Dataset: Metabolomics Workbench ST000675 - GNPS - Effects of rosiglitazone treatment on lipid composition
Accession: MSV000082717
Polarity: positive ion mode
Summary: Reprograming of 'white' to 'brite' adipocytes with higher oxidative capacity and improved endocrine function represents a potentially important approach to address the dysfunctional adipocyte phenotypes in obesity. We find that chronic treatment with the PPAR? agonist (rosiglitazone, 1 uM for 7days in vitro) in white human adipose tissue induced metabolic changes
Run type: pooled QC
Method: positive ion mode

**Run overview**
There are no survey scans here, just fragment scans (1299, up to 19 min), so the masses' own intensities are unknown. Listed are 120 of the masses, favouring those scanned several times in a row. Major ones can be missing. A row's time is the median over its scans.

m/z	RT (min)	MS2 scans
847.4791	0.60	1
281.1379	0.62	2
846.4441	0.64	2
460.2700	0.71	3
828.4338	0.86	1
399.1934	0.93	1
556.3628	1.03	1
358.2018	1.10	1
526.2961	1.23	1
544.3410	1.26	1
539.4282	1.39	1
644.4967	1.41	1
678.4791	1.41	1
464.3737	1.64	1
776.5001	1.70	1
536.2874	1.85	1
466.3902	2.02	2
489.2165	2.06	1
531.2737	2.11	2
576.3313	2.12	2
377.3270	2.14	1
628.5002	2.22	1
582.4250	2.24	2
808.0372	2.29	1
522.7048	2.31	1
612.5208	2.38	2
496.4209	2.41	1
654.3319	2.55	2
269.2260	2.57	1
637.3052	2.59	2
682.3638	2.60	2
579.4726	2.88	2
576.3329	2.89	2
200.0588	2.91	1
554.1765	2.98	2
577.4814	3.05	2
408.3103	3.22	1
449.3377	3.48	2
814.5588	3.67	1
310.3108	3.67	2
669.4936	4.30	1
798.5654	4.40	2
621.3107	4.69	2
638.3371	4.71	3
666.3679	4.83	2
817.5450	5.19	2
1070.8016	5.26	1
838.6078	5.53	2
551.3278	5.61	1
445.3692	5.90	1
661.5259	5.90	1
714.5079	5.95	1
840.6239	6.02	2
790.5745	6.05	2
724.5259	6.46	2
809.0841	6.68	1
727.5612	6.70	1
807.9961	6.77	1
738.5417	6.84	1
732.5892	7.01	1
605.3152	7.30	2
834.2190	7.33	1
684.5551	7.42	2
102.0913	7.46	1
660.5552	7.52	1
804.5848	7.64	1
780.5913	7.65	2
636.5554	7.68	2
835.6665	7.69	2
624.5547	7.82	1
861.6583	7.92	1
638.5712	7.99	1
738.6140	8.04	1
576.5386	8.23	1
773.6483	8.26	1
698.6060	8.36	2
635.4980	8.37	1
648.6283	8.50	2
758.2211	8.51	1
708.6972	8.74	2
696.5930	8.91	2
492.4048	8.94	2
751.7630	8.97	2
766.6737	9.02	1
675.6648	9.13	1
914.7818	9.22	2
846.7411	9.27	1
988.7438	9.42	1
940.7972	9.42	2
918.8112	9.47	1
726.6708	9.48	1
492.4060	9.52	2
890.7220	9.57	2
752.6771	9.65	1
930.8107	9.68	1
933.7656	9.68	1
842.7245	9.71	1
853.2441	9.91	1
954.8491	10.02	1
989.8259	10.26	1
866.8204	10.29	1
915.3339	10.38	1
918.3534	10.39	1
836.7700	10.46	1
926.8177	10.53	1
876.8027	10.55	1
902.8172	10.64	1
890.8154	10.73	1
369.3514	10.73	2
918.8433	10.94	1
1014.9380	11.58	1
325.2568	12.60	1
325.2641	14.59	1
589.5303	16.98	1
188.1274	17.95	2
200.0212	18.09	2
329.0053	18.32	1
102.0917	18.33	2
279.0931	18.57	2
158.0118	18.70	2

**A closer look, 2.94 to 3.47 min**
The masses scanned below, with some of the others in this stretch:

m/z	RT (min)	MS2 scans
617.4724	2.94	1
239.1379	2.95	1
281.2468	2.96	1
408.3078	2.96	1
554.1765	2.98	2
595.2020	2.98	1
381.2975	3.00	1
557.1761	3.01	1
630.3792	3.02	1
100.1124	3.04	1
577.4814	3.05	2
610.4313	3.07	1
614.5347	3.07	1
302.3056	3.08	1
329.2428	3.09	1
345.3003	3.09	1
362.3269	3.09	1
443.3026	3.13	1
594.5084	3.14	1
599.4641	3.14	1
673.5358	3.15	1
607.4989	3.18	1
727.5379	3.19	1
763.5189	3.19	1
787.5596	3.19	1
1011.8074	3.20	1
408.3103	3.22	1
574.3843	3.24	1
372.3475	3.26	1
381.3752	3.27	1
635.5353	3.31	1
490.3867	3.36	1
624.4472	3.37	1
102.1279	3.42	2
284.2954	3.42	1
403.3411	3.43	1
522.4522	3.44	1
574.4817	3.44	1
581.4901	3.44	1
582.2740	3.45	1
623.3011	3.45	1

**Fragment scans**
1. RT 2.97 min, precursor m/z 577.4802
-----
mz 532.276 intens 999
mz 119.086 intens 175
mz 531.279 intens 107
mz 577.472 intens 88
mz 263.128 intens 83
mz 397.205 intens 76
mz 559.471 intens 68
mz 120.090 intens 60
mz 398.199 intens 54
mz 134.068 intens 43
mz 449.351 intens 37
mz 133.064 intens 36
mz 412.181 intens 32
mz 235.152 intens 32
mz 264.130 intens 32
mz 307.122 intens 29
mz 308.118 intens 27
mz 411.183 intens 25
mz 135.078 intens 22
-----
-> Best ion formula, uncertain: C36H65O5+. A better scan would help confirm this. Much of the strong signal is not assigned to this ion.

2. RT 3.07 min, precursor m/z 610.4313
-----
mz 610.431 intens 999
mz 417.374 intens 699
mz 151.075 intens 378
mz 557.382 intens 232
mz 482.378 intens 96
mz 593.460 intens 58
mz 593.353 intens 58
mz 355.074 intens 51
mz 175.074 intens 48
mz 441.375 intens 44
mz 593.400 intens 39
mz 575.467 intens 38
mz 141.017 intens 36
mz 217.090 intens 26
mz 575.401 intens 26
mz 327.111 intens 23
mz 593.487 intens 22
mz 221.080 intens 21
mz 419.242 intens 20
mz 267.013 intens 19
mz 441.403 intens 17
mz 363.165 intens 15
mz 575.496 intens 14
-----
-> Assigned ions: 557.382 C34H53O6+, 441.375 C30H49O2+, 417.374 C28H49O2+, 151.075 C9H11O2+. Ion C34H60NO8+, likely [M+NH4]+ of C34H56O8; structure open. Likely class: Prenol lipids.
Possible structures for C34H56O8 [M+NH4]+ (probability):
0.19 Cc1c(OC2OC(C(=O)O)C(O)C(O)C2O)cc2c(c1C)OC(C)(CCCC(C)CCCC(C)CCCC(C)C)CC2 (in silico)
0.81 none of these

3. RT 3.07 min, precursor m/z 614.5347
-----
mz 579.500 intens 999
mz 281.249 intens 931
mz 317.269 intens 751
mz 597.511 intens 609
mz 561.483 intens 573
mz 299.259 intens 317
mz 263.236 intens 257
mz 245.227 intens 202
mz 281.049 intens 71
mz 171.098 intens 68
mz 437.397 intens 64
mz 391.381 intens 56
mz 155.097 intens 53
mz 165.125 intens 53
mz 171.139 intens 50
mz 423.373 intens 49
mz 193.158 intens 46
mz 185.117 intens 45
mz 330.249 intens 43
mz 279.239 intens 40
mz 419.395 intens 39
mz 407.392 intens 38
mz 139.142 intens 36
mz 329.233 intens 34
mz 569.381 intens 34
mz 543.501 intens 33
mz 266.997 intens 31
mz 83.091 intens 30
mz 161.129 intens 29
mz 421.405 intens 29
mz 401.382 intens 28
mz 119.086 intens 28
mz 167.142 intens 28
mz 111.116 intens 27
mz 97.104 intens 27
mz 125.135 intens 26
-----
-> Fragment formulas: 579.500 C36H67O5+, 317.269 C18H37O4+, 281.249 C18H33O2+. Ion C36H72NO6+, likely [M+NH4]+ of C36H68O6; structure open.

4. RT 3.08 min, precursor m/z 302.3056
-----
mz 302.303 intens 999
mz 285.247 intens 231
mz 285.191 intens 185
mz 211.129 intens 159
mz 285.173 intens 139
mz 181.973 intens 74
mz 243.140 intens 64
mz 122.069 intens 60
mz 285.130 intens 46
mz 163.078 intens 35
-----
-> Best ion formula, uncertain: C18H40NO2+.

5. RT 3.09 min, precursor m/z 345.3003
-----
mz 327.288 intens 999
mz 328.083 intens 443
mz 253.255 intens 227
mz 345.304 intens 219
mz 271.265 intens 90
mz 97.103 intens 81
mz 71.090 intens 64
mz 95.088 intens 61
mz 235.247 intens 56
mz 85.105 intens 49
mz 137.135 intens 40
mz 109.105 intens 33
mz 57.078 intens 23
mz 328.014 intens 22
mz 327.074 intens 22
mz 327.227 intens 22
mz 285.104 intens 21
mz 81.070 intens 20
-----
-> A weak lead: MG 17:0, C20H40O4, [M+H]+. A better scan would help confirm this.

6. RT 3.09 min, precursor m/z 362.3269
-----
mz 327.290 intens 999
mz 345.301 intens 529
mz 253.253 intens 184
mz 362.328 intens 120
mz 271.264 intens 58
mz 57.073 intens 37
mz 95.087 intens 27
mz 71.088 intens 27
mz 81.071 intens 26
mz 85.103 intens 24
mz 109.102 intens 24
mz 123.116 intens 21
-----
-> Appears at about the same time as scan 5, and the two masses fit one molecule, C20H40O4, as [M+H]+ there and [M+NH4]+ here. Neutral losses: NH3 to 345.301, H2O + NH3 to 327.290. Likely the lipid MG 17:0 (C20H40O4, [M+NH4]+).

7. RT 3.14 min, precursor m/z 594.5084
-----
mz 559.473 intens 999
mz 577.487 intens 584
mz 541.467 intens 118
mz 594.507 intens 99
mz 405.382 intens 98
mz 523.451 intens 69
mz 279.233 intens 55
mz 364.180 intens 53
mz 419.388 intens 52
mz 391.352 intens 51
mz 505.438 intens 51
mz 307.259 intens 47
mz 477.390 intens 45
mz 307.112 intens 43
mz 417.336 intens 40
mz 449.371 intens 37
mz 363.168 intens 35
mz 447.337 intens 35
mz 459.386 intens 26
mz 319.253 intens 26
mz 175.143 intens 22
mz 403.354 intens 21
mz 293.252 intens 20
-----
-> Neutral losses: H2O + NH3 to 559.473. Ion C36H68NO5+, likely [M+NH4]+ of C36H64O5; structure open.

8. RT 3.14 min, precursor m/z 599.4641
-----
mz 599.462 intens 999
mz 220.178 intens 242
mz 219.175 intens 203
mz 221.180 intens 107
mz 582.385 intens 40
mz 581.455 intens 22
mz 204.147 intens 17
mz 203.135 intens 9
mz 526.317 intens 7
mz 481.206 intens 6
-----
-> Comes out with scan 7, and together they fit one molecule, C36H64O5, as [M+NH4]+ there and [M+Na]+ here. That would make the ion C36H64NaO5+.

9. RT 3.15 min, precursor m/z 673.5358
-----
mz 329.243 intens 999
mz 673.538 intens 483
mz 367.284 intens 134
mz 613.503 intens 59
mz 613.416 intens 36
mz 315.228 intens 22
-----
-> Tentative formulas, best first: C37H73N2O8+ 0.17.

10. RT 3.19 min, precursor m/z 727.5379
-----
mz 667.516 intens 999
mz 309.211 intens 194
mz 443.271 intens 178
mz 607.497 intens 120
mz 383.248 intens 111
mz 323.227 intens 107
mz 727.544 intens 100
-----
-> Neutral losses: C2H4O2 to 667.516. Tentative formulas, best first: C40H76N2O7P+ 0.24.

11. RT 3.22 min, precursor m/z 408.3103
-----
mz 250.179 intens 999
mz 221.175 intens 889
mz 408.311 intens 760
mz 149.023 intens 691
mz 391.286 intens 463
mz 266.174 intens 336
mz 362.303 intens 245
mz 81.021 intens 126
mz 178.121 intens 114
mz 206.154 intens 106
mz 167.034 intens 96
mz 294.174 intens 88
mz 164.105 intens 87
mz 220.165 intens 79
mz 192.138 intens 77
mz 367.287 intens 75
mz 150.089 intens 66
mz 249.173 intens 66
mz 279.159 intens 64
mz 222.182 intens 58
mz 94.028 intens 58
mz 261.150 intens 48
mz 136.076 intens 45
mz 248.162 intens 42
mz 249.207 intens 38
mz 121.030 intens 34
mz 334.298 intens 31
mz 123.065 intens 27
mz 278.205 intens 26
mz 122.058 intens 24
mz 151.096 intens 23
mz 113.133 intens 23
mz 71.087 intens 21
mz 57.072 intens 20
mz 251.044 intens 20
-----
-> Neutral losses: NH3 to 391.286. Ion formula C24H42NO4+; adduct and structure open. Likely class: Benzene and substituted derivatives. A better scan would help confirm this.

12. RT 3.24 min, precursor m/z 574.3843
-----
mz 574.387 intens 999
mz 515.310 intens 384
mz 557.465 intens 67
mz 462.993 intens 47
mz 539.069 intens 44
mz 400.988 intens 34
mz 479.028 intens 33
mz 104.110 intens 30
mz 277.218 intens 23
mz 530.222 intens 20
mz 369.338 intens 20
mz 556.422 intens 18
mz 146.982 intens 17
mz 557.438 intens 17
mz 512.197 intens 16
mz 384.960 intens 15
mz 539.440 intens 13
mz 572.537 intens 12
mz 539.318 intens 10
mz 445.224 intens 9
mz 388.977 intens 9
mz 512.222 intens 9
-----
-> Neutral losses: C3H9N to 515.310. Ion C28H58NNaO7P+, likely [M+Na]+ of C28H58NO7P; structure open. Likely class: Glycerophospholipids. A better scan would help confirm this.

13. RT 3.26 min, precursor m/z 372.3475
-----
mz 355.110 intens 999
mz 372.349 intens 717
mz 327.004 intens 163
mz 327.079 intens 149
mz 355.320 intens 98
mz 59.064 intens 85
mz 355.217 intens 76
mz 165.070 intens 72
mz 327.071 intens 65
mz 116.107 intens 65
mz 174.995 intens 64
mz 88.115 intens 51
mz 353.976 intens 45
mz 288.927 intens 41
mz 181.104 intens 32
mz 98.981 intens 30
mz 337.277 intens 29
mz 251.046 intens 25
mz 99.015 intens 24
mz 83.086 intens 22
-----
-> Best ion formula, uncertain: C22H46NO3+.

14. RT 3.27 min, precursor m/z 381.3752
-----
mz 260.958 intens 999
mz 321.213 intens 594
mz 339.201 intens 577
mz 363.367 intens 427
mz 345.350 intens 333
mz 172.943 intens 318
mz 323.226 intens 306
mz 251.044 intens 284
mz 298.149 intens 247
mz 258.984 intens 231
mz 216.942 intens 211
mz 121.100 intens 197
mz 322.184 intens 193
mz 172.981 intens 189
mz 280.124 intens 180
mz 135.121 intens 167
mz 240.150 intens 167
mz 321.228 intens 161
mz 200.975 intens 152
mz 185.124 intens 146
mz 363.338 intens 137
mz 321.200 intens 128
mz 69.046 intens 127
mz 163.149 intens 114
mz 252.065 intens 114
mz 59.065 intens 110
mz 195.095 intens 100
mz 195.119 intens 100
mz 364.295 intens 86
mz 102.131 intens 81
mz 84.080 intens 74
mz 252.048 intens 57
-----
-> Neutral losses: H2O to 363.367. Low-mass fragments fit 163.149 C12H19+, 84.080 C5H10N+, 69.046 C3H5N2+.

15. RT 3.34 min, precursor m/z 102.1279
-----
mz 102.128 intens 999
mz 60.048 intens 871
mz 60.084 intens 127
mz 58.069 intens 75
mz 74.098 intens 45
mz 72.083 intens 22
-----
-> Best ion formula, uncertain: C6H16N+.

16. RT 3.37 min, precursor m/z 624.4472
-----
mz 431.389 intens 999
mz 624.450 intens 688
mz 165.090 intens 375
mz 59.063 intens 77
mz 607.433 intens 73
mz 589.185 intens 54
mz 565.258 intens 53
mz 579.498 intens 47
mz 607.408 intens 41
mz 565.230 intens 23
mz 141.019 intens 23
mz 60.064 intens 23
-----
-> Fragment formulas: 431.389 C29H51O2+, 165.090 C10H13O2+. Ion C35H62NO8+, likely [M+NH4]+ of C35H58O8; structure open. Likely class: Prenol lipids.
Possible structures for C35H58O8 [M+NH4]+ (probability):
0.23 Cc1c(C)c2c(c(C)c1OC1OC(C(=O)O)C(O)C(O)C1O)CCC(C)(CCCC(C)CCCC(C)CCCC(C)C)O2 (in silico)
0.77 none of these

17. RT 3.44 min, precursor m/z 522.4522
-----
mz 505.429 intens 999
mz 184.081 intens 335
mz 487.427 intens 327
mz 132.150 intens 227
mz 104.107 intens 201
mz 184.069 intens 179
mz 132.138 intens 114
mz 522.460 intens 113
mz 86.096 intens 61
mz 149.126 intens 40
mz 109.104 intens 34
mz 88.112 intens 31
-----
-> Neutral losses: NH3 to 505.429. Low-mass fragments fit 132.150 C6H18N3+, 132.138 C7H18NO+, 104.107 C5H14NO+, 86.096 C5H12N+. Commonly read as 104.107 (choline), though other structures fit.

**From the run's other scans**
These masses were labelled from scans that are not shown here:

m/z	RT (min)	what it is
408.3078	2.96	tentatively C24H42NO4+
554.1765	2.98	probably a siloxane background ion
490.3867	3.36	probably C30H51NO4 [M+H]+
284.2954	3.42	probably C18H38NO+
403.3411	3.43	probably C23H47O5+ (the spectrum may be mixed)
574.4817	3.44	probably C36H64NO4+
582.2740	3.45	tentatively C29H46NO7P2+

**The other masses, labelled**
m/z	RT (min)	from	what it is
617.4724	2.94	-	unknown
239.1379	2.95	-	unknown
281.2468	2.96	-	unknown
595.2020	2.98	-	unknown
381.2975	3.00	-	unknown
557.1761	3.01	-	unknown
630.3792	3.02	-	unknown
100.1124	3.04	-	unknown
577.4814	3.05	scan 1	tentatively C36H65O5+ (the spectrum may be mixed)
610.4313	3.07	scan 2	probably C34H56O8 [M+NH4]+
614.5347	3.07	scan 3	probably C36H68O6 [M+NH4]+
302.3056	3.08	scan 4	tentatively C18H40NO2+
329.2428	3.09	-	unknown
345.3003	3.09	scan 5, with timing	probably [M+H]+ of the molecule that gives 362.3269 (likely MG 17:0)
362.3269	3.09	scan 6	likely MG 17:0, C20H40O4 [M+NH4]+
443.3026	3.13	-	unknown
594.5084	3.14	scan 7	probably C36H64O5 [M+NH4]+
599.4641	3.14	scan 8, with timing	probably [M+Na]+ of the molecule that gives 594.5084 (C36H64O5)
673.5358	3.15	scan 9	unknown
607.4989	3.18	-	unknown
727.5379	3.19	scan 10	unknown
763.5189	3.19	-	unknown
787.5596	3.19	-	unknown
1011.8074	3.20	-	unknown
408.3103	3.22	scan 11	probably C24H42NO4+
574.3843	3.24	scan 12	probably C28H58NO7P [M+Na]+
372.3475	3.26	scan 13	tentatively C22H46NO3+
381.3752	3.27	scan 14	unknown
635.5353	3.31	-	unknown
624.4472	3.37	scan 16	probably C35H58O8 [M+NH4]+
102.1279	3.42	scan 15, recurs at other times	tentatively C6H16N+ (perhaps background, or a peak's tail)
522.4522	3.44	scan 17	unknown
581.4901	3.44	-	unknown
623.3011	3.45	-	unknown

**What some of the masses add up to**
- At 3.09 min, 2 masses probably come from one molecule, likely MG 17:0 (C20H40O4): 362.3269 [M+NH4]+ and 345.3003 [M+H]+.
- At 3.14 min, 2 masses probably come from one molecule, C36H64O5: 594.5084 [M+NH4]+ and 599.4641 [M+Na]+.